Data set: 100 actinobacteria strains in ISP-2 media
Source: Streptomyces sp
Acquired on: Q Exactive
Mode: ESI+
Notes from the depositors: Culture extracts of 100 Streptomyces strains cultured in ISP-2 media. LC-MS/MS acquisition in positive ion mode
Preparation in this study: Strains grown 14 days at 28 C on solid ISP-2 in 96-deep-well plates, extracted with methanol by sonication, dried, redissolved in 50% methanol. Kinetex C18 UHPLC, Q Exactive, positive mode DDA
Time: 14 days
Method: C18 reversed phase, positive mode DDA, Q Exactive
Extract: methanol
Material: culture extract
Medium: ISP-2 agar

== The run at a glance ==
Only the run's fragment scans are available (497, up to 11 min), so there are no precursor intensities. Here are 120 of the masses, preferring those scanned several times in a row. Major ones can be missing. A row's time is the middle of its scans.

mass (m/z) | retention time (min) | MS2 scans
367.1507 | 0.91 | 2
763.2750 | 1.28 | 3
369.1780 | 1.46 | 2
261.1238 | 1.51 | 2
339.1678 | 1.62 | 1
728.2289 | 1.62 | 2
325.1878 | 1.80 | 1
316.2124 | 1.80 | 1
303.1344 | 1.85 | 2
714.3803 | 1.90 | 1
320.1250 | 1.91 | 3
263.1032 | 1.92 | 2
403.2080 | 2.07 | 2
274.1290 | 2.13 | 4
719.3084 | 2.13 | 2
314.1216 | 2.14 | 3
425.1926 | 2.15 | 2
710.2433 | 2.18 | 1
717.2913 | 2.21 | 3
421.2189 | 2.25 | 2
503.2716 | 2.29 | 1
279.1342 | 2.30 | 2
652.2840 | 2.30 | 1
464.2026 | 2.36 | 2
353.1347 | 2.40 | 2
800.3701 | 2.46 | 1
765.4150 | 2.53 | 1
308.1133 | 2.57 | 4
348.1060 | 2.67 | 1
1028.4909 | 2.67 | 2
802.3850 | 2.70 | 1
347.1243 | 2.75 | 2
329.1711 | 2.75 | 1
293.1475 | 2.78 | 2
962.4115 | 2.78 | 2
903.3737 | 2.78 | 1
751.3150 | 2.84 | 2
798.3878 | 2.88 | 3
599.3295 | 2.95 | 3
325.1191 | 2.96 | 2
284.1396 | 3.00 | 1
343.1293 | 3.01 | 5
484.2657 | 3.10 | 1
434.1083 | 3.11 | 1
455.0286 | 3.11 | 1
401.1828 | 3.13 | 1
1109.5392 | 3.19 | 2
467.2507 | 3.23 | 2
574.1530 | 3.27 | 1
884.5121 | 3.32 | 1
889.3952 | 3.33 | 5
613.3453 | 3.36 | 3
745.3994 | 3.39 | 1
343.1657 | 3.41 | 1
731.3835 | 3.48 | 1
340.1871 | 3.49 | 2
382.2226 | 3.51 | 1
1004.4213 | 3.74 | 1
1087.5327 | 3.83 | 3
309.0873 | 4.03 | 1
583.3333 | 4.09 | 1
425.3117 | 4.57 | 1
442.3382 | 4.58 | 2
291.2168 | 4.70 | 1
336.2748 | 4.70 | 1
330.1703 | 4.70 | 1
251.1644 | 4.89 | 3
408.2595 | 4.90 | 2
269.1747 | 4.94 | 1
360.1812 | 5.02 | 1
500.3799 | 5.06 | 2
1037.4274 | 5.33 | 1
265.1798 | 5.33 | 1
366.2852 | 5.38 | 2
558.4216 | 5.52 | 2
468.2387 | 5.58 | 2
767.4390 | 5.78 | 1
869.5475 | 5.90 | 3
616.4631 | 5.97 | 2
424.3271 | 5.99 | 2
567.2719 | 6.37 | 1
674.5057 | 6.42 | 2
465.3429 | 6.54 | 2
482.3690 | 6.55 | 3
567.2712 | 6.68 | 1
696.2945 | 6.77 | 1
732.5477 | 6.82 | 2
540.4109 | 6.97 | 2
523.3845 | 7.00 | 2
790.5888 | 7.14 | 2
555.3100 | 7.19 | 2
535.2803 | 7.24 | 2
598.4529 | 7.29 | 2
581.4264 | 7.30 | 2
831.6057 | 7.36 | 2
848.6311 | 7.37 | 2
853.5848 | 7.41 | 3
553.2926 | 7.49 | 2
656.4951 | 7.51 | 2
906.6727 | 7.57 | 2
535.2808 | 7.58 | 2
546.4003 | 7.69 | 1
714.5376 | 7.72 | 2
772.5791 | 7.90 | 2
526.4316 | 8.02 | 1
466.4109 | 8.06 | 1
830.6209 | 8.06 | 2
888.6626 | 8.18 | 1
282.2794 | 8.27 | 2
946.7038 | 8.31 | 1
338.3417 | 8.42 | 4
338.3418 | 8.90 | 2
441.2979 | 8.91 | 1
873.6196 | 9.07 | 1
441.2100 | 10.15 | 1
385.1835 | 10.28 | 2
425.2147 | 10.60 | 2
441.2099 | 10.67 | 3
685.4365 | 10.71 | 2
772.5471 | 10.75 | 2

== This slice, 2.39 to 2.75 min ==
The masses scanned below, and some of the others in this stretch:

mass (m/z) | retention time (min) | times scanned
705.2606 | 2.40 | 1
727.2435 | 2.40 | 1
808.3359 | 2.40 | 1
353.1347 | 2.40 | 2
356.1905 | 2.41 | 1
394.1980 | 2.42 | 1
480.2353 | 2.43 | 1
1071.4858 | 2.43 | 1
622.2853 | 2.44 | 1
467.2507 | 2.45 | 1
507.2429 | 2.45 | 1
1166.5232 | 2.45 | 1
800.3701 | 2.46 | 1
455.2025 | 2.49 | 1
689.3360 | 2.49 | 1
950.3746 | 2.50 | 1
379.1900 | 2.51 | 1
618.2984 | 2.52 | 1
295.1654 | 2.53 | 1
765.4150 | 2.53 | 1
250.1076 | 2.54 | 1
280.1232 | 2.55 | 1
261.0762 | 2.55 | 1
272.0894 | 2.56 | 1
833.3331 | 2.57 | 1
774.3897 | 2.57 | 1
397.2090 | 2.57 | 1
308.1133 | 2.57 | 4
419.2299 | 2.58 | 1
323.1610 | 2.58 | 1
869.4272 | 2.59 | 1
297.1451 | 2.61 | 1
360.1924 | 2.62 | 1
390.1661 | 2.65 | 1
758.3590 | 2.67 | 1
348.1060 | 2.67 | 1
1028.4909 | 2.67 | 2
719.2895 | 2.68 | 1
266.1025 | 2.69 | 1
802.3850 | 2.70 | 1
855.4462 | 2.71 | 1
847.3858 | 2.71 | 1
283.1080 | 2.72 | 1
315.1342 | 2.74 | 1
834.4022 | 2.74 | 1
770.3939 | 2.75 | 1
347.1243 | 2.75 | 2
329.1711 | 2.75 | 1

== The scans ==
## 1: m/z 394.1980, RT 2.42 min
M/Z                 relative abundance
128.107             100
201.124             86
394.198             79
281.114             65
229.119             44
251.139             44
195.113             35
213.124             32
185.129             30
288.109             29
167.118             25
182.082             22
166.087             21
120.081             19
Ion C19H28N3O6+, likely [M+H]+ of C19H27N3O6; structure open. Estimated probability 0.79.
Possible structures for C19H27N3O6 [M+H]+ (probability): Glu-Val-Phe, CC(C)C(NC(=O)C(N)CCC(=O)O)C(=O)NC(Cc1ccccc1)C(=O)O 5%; Asp-Leu-Phe, CC(C)CC(NC(=O)C(N)CC(=O)O)C(=O)NC(Cc1ccccc1)C(=O)O 4%; Asp-Ile-Phe, CCC(C)C(NC(=O)C(N)CC(=O)O)C(=O)NC(Cc1ccccc1)C(=O)O 3%; none of these 88%
Peaks: 120.081: C8H10N+; 128.107: C7H14NO+; 166.087: C9H12NO2+; 167.118: C9H15N2O+; 182.082: C9H12NO3+; 185.129: C9H17N2O2+; 195.113: C10H15N2O2+ loss of C9H13NO4; 201.124: C9H17N2O3+ loss of C10H11NO3; 213.124: C10H17N2O3+ loss of C9H11NO3; 229.119: C10H17N2O4+ loss of C9H11NO2; 251.139: C13H19N2O3+ loss of C6H9NO3; 281.114: C13H17N2O5+ loss of C6H11NO; 288.109: C15H16N2O4+•; 394.198: precursor

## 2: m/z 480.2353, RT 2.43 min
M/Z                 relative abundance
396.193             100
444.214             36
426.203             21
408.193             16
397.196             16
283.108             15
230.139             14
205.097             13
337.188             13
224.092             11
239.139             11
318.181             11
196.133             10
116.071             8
Neutral losses: 2 H2O to 444.214, 3 H2O to 426.203, C6H10O5 to 318.181. Low-mass fragments fit 116.071 C5H10NO2+. Ranked ion formulas (unconfirmed): C23H34N3O8+ 0.21. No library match.

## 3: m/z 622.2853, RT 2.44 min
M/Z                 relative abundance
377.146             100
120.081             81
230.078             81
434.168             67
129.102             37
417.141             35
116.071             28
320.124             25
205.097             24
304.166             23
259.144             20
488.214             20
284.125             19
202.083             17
Low-mass fragments fit 129.102 C6H13N2O+, 120.081 C8H10N+, 116.071 C5H10NO2+. Often a marker: 120.081 (phenylalanine immonium); isomers are possible. No confident formula. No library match.

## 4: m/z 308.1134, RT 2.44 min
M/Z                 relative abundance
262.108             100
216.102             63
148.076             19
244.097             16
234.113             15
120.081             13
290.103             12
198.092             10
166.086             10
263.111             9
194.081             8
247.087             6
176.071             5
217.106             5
Ion C15H18NO6+, likely [M+H]+ of C15H17NO6; structure open. Estimated probability 0.92. Likely class: Carboxylic acids and derivatives.
Peaks: 120.081: C8H10N+ loss of C7H8O6; 148.076: C9H10NO+ loss of C6H8O5; 166.086: C9H12NO2+ loss of C6H6O4; 176.071: C10H10NO2+ loss of C5H8O4; 194.081: C10H12NO3+ loss of C5H6O3; 198.092: C13H12NO+ loss of C2H6O5; 216.102: C13H14NO2+ loss of C2H4O4; 234.113: C13H16NO3+ loss of C2H2O3; 244.097: C14H14NO3+ loss of CH2O2 + H2O; 262.108: C14H16NO4+ loss of CH2O2; 290.103: C15H16NO5+ loss of H2O

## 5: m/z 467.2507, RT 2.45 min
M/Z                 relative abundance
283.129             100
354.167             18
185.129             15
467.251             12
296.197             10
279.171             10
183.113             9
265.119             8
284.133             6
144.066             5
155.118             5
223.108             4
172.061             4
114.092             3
Composition C22H35N4O7+; not identified further. Estimated probability 0.93.
Peaks: 144.066: C6H10NO3+; 155.118: C8H15N2O+; 172.061: C7H10NO4+; 183.113: C9H15N2O2+; 185.129: C9H17N2O2+; 223.108: C11H15N2O3+; 265.119: C13H17N2O4+; 279.171: C15H23N2O3+ loss of C7H12N2O4; 283.129: C13H19N2O5+ loss of C9H16N2O2; 296.197: C15H26N3O3+ loss of C7H9NO4; 354.167: C16H24N3O6+ loss of C6H11NO; 467.251: precursor

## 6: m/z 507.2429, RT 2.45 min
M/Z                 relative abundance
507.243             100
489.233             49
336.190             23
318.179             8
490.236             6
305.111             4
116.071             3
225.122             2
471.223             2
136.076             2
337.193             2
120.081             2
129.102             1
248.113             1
Neutral losses: H2O to 489.233. Low-mass fragments fit 116.071 C5H10NO2+. Ranked ion formulas (unconfirmed): C22H36N4NaO8+ 0.32; C24H35N4O8+ 0.11. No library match.

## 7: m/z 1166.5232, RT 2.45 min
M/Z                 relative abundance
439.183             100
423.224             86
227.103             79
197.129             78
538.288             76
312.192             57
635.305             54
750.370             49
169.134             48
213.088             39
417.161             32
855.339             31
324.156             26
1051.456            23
Low-mass fragments fit 169.134 C9H17N2O+. No confident formula. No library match.

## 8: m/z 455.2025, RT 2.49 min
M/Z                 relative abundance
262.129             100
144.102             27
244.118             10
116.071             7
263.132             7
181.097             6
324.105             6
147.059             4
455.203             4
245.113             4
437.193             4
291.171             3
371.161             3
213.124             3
Low-mass fragments fit 144.102 C7H14NO2+, 116.071 C5H10NO2+. No confident formula. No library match.

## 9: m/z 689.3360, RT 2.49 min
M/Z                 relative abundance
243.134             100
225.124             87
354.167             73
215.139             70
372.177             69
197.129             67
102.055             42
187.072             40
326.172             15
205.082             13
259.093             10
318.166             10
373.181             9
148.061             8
Tentative composition C29H49N6O13+. Estimated probability 0.57.
Possible structures for C29H48N6O13 [M+H]+ (probability): CCC(C)C(NC(=O)C(CCC(=O)O)NC(=O)CNC(=O)C(CCC(=O)O)NC(=O)C(CC(C)C)NC(=O)C(N)CCC(=O)O)C(=O)O (in silico) 10%; CCC(C)C(NC(=O)C(N)CCC(=O)O)C(=O)NC(C(=O)NC(CCC(=O)O)C(=O)NC(C)C(=O)NC(CCC(=O)O)C(=O)O)C(C)C 6%; CCC(C)C(N)C(=O)NC(C(=O)NC(CCC(=O)O)C(=O)NC(CC(=O)O)C(=O)NC(CCC(=O)O)C(=O)NC(C)C(=O)O)C(C)CC 3%; none of these 81%
Peaks: 102.055: C4H8NO2+; 148.061: C5H10NO4+; 187.072: C7H11N2O4+; 197.129: C10H17N2O2+; 215.139: C10H19N2O3+; 225.124: C11H17N2O3+; 318.166: C13H24N3O6+; 326.172: C15H24N3O5+; 354.167: C16H24N3O6+; 372.177: C16H26N3O7+

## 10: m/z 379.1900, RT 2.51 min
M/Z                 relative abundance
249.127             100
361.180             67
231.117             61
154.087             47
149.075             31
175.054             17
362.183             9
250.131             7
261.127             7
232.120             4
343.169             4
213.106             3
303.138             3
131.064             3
Ion C16H31N2O6S+, likely [M+H]+ of C16H30N2O6S; structure open. Estimated probability 0.98.
Peaks: 149.075: C5H13N2OS+; 154.087: C8H12NO2+; 231.117: C10H19N2O2S+ loss of C6H12O4; 249.127: C10H21N2O3S+ loss of C6H10O3; 261.127: C11H21N2O3S+ loss of C5H10O3; 361.180: C16H29N2O5S+ loss of H2O

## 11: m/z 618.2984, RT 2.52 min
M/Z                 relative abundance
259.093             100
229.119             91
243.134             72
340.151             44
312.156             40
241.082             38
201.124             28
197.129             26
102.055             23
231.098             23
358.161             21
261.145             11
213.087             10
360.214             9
Tentative composition C26H44N5O12+. Estimated probability 0.57.
Peaks: 102.055: C4H8NO2+; 197.129: C10H17N2O2+; 201.124: C9H17N2O3+; 213.087: C9H13N2O4+; 229.119: C10H17N2O4+; 231.098: C9H15N2O5+; 241.082: C10H13N2O5+; 243.134: C11H19N2O4+; 259.093: C10H15N2O6+; 261.145: C11H21N2O5+; 312.156: C14H22N3O5+; 340.151: C15H22N3O6+; 358.161: C15H24N3O7+; 360.214: C16H30N3O6+

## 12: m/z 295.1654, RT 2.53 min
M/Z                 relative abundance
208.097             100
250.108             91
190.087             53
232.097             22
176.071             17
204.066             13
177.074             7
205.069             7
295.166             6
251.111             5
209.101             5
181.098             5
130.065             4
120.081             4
Tentative composition C15H23N2O4+. Estimated probability 0.58.
Peaks: 130.065: C9H8N+ loss of C6H15NO4; 176.071: C10H10NO2+ loss of C5H13NO2; 181.098: C9H13N2O2+ loss of C6H10O2; 190.087: C11H12NO2+ loss of C4H11NO2; 208.097: C11H14NO3+ loss of C4H9NO; 232.097: C13H14NO3+; 250.108: C13H16NO4+ loss of C2H7N; 295.166: precursor

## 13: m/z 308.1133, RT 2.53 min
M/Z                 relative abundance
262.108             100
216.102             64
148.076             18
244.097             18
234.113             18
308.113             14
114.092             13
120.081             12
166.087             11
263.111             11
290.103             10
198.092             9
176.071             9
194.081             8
Ion C15H18NO6+, likely [M+H]+ of C15H17NO6; structure open. Estimated probability 0.92. Likely class: Carboxylic acids and derivatives.
Peaks: 114.092: C6H12NO+ loss of C9H6O5; 120.081: C8H10N+ loss of C7H8O6; 148.076: C9H10NO+ loss of C6H8O5; 166.087: C9H12NO2+ loss of C6H6O4; 176.071: C10H10NO2+ loss of C5H8O4; 194.081: C10H12NO3+ loss of C5H6O3; 198.092: C13H12NO+ loss of C2H6O5; 216.102: C13H14NO2+ loss of C2H4O4; 234.113: C13H16NO3+ loss of C2H2O3; 244.097: C14H14NO3+ loss of CH2O2 + H2O; 262.108: C14H16NO4+ loss of CH2O2; 290.103: C15H16NO5+ loss of H2O; 308.113: precursor

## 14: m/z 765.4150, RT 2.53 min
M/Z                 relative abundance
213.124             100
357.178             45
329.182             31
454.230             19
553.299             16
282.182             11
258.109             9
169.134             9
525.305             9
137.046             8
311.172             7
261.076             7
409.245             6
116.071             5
Low-mass fragments fit 169.134 C9H17N2O+, 116.071 C5H10NO2+. No confident formula. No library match.

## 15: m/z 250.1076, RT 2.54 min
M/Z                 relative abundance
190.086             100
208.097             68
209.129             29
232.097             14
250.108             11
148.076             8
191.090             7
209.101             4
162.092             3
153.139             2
Composition C13H16NO4+; not identified further. Estimated probability 0.97.
Peaks: 148.076: C9H10NO+ loss of C4H6O3; 190.086: C11H12NO2+ loss of C2H4O2; 208.097: C11H14NO3+ loss of C2H2O; 232.097: C13H14NO3+ loss of H2O; 250.108: precursor

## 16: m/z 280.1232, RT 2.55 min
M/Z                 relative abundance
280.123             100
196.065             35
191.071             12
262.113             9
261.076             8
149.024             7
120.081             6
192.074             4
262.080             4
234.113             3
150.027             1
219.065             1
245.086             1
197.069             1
Neutral losses: H2O to 262.113. Low-mass fragments fit 120.081 C8H10N+. Often a marker: 120.081 (phenylalanine immonium); isomers are possible. No confident formula. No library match.

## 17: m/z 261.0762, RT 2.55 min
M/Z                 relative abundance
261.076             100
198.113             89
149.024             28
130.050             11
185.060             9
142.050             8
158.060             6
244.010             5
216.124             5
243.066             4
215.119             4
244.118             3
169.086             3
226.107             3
Composition C14H13O5+; not identified further. This scan alone may not settle the call.

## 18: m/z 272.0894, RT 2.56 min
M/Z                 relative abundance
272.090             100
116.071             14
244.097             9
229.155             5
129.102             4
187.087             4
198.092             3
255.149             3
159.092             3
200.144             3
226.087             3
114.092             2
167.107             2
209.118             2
Composition C13H15NNaO4+; not identified further. This ion alone may not settle the call.

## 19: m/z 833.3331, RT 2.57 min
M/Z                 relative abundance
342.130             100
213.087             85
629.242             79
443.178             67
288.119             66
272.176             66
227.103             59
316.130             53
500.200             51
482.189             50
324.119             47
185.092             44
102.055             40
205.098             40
Low-mass fragments fit 102.055 C4H8NO2+. No confident formula. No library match.

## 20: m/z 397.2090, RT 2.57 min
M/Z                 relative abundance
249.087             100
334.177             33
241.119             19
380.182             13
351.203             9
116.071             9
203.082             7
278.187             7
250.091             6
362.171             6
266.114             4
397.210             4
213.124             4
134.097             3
Ion C18H29N4O6+, likely [M+H]+ of C18H28N4O6; structure open. Estimated probability 0.77.
Peaks: 116.071: C5H10NO2+; 203.082: C11H11N2O2+ loss of C7H18N2O4; 241.119: C11H17N2O4+ loss of C7H12N2O2; 249.087: C12H13N2O4+ loss of C6H16N2O2; 266.114: C12H16N3O4+ loss of C6H13NO2; 278.187: C15H24N3O2+ loss of C3H5NO4; 334.177: C17H24N3O4+ loss of CH5NO2; 351.203: C17H27N4O4+ loss of CH2O2; 362.171: C18H24N3O5+ loss of H2O + NH3; 380.182: C18H26N3O6+ loss of NH3; 397.210: precursor

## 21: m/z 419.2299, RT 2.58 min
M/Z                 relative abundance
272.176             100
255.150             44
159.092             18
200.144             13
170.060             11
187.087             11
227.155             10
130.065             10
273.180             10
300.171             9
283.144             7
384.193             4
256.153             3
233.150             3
Tentatively CCC(C)C(NC(=O)C(N)Cc1c[nH]c2ccccc12)C(=O)NC(C(=O)O)C(C)O or a related isomer (C21H30N4O5, [M+H]+). Estimated probability 0.51.
Peaks: 130.065: C9H8N+; 159.092: C10H11N2+; 170.060: C11H8NO+; 187.087: C11H11N2O+; 200.144: C14H18N+; 227.155: C15H19N2+ loss of C6H12N2O5; 255.150: C16H19N2O+ loss of C5H12N2O4; 272.176: C16H22N3O+ loss of C5H9NO4; 283.144: C17H19N2O2+ loss of C4H12N2O3; 300.171: C17H22N3O2+ loss of C4H9NO3; 384.193: C21H26N3O4+ loss of H2O + NH3

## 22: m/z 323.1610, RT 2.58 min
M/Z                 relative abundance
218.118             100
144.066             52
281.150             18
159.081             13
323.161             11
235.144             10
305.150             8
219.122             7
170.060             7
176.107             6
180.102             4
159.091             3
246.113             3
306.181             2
Formula C16H22N2O5 ([M+H]+), rings plus double bonds: 7. No structure assigned.
Peaks: 144.066: C6H10NO3+ loss of C10H13NO2; 159.081: C11H11O+ loss of C5H12N2O4; 170.060: C11H8NO+; 176.107: C11H14NO+ loss of C5H9NO4; 180.102: C10H14NO2+ loss of C6H9NO3; 218.118: C13H16NO2+ loss of C3H7NO3; 235.144: C13H19N2O2+ loss of C3H4O3; 281.150: C14H21N2O4+ loss of C2H2O; 305.150: C16H21N2O4+ loss of H2O; 323.161: precursor

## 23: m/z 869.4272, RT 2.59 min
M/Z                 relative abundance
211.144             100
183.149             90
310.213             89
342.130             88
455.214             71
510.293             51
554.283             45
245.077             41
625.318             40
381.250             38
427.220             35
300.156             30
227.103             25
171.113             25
Low-mass fragments fit 171.113 C8H15N2O2+. No confident formula. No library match.

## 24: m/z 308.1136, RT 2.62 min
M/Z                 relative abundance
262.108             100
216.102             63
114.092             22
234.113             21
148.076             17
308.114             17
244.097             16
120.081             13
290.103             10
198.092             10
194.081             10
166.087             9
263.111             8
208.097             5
Ion C15H18NO6+, likely [M+H]+ of C15H17NO6; structure open. Estimated probability 0.92. Likely class: Carboxylic acids and derivatives.
Peaks: 114.092: C6H12NO+ loss of C9H6O5; 120.081: C8H10N+ loss of C7H8O6; 148.076: C9H10NO+ loss of C6H8O5; 166.087: C9H12NO2+ loss of C6H6O4; 194.081: C10H12NO3+ loss of C5H6O3; 198.092: C13H12NO+ loss of C2H6O5; 208.097: C11H14NO3+ loss of C4H4O3; 216.102: C13H14NO2+ loss of C2H4O4; 234.113: C13H16NO3+ loss of C2H2O3; 244.097: C14H14NO3+ loss of CH2O2 + H2O; 262.108: C14H16NO4+ loss of CH2O2; 290.103: C15H16NO5+ loss of H2O; 308.114: precursor

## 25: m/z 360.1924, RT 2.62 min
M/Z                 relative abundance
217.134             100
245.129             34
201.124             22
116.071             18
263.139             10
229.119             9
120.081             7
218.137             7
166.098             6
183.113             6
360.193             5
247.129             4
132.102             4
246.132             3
[M+H]+ of C19H25N3O4; probably Pro-Phe-Pro, O=C(NC(Cc1ccccc1)C(=O)N1CCCC1C(=O)O)C1CCCN1 or a near isomer. Estimated probability 0.72. Likely class: Polypeptides.
Peaks: 116.071: C5H10NO2+; 120.081: C8H10N+; 166.098: C8H12N3O+ loss of C11H14O3; 183.113: C9H15N2O2+ loss of C10H11NO2; 201.124: C9H17N2O3+ loss of C10H9NO; 217.134: C13H17N2O+ loss of C6H9NO3; 229.119: C10H17N2O4+ loss of C9H9N; 245.129: C14H17N2O2+ loss of C5H9NO2; 263.139: C14H19N2O3+ loss of C5H7NO; 360.193: precursor

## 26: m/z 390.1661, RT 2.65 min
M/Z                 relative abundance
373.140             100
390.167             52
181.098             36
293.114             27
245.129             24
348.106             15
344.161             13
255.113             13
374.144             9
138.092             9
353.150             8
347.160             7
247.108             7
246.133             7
Composition C19H24N3O6+; not identified further. Estimated probability 0.99.
Peaks: 138.092: C8H12NO+; 181.098: C9H13N2O2+; 245.129: C14H17N2O2+ loss of C5H7NO4; 247.108: C13H15N2O3+ loss of C6H9NO3; 255.113: C15H15N2O2+ loss of C4H9NO4; 293.114: C14H17N2O5+ loss of C5H7NO; 344.161: C18H22N3O4+ loss of CH2O2; 347.160: C18H23N2O5+ loss of HNCO; 373.140: C19H21N2O6+ loss of NH3; 390.167: precursor

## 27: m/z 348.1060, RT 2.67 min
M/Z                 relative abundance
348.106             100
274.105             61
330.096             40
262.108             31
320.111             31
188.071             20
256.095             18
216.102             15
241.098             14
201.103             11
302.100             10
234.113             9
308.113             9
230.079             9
Neutral losses: H2O to 330.096, CO to 320.111, CH2O2 to 302.100, C2H2O3 to 274.105. Ranked ion formulas (unconfirmed): C15H19NNaO7+ 0.79. If right, neutral C15H19NO7, [M+Na]+. Under C15H19NNaO7+: fragments: 330.096 C15H17NNaO6+, 320.111 C14H19NNaO6+, 308.113 C15H18NO6+, 302.100 C14H17NNaO5+, 274.105 C13H17NNaO4+, 262.108 C14H16NO4+, 256.095 C13H15NNaO3+, 234.113 C13H16NO3+, 230.079 C11H13NNaO3+, 216.102 C13H14NO2+, 188.071 C11H10NO2+. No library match.

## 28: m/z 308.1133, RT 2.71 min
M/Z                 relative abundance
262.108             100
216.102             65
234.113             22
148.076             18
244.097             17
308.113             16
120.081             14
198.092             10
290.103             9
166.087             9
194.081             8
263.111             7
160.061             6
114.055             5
Ion C15H18NO6+, likely [M+H]+ of C15H17NO6; structure open. Estimated probability 0.92. Likely class: Carboxylic acids and derivatives.
Peaks: 114.055: C5H8NO2+ loss of C10H10O4; 120.081: C8H10N+ loss of C7H8O6; 148.076: C9H10NO+ loss of C6H8O5; 160.061: C6H10NO4+ loss of C9H8O2; 166.087: C9H12NO2+ loss of C6H6O4; 194.081: C10H12NO3+ loss of C5H6O3; 198.092: C13H12NO+ loss of C2H6O5; 216.102: C13H14NO2+ loss of C2H4O4; 234.113: C13H16NO3+ loss of C2H2O3; 244.097: C14H14NO3+ loss of CH2O2 + H2O; 262.108: C14H16NO4+ loss of CH2O2; 290.103: C15H16NO5+ loss of H2O; 308.113: precursor

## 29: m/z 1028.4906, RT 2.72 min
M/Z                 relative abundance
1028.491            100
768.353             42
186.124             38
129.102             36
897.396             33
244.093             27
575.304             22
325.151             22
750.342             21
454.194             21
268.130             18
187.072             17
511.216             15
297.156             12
Low-mass fragments fit 129.102 C6H13N2O+. No confident formula. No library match.

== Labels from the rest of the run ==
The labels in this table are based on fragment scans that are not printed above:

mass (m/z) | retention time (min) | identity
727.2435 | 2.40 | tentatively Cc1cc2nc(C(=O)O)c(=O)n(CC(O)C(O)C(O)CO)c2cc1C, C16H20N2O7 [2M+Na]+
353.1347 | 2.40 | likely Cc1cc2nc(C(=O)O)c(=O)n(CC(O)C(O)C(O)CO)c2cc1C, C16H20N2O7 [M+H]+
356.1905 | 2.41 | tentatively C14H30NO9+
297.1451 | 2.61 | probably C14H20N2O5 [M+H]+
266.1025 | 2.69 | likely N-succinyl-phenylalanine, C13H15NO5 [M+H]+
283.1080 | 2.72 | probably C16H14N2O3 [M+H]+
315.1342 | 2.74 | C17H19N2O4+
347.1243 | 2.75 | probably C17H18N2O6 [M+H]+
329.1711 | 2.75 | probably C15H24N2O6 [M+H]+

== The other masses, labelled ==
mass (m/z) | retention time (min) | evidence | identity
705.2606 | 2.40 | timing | probably [2M+H]+ of the molecule that gives 353.1347 (C16H20N2O7)
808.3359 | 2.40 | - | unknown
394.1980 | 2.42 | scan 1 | probably C19H27N3O6 [M+H]+
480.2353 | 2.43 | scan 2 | unknown
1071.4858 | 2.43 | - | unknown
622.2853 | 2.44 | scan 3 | unknown
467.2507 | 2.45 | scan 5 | C22H35N4O7+
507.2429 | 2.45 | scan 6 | unknown
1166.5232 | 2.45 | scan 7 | unknown
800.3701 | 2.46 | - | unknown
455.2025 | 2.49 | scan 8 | unknown
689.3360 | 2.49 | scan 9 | tentatively C29H49N6O13+
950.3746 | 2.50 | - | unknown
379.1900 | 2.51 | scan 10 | probably C16H30N2O6S [M+H]+
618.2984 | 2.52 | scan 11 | tentatively C26H44N5O12+
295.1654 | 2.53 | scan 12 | tentatively C15H23N2O4+
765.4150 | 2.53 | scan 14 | unknown
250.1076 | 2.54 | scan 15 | C13H16NO4+
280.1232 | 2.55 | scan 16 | unknown
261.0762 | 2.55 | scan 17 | probably C14H13O5+
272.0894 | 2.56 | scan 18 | probably C13H15NNaO4+
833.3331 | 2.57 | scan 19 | unknown
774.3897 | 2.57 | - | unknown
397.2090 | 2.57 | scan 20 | probably C18H28N4O6 [M+H]+
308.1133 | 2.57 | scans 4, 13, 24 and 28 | probably C15H17NO6 [M+H]+
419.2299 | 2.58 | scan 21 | tentatively CCC(C)C(NC(=O)C(N)Cc1c[nH]c2ccccc12)C(=O)NC(C(=O)O)C(C)O or an isomer, C21H30N4O5 [M+H]+
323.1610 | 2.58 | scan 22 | probably C16H22N2O5 [M+H]+
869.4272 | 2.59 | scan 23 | unknown
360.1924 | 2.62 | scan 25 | likely Pro-Phe-Pro or an isomer, C19H25N3O4 [M+H]+
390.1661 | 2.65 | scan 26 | C19H24N3O6+
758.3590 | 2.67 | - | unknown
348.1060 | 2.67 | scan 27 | unknown
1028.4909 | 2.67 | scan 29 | unknown
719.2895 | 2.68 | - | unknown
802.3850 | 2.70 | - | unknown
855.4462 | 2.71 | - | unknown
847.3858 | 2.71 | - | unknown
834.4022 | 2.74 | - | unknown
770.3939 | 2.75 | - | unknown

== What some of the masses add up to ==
- At 2.40 min, 2 masses probably come from one molecule, likely Cc1cc2nc(C(=O)O)c(=O)n(CC(O)C(O)C(O)CO)c2cc1C (C16H20N2O7): 353.1347 [M+H]+ and 705.2606 [2M+H]+.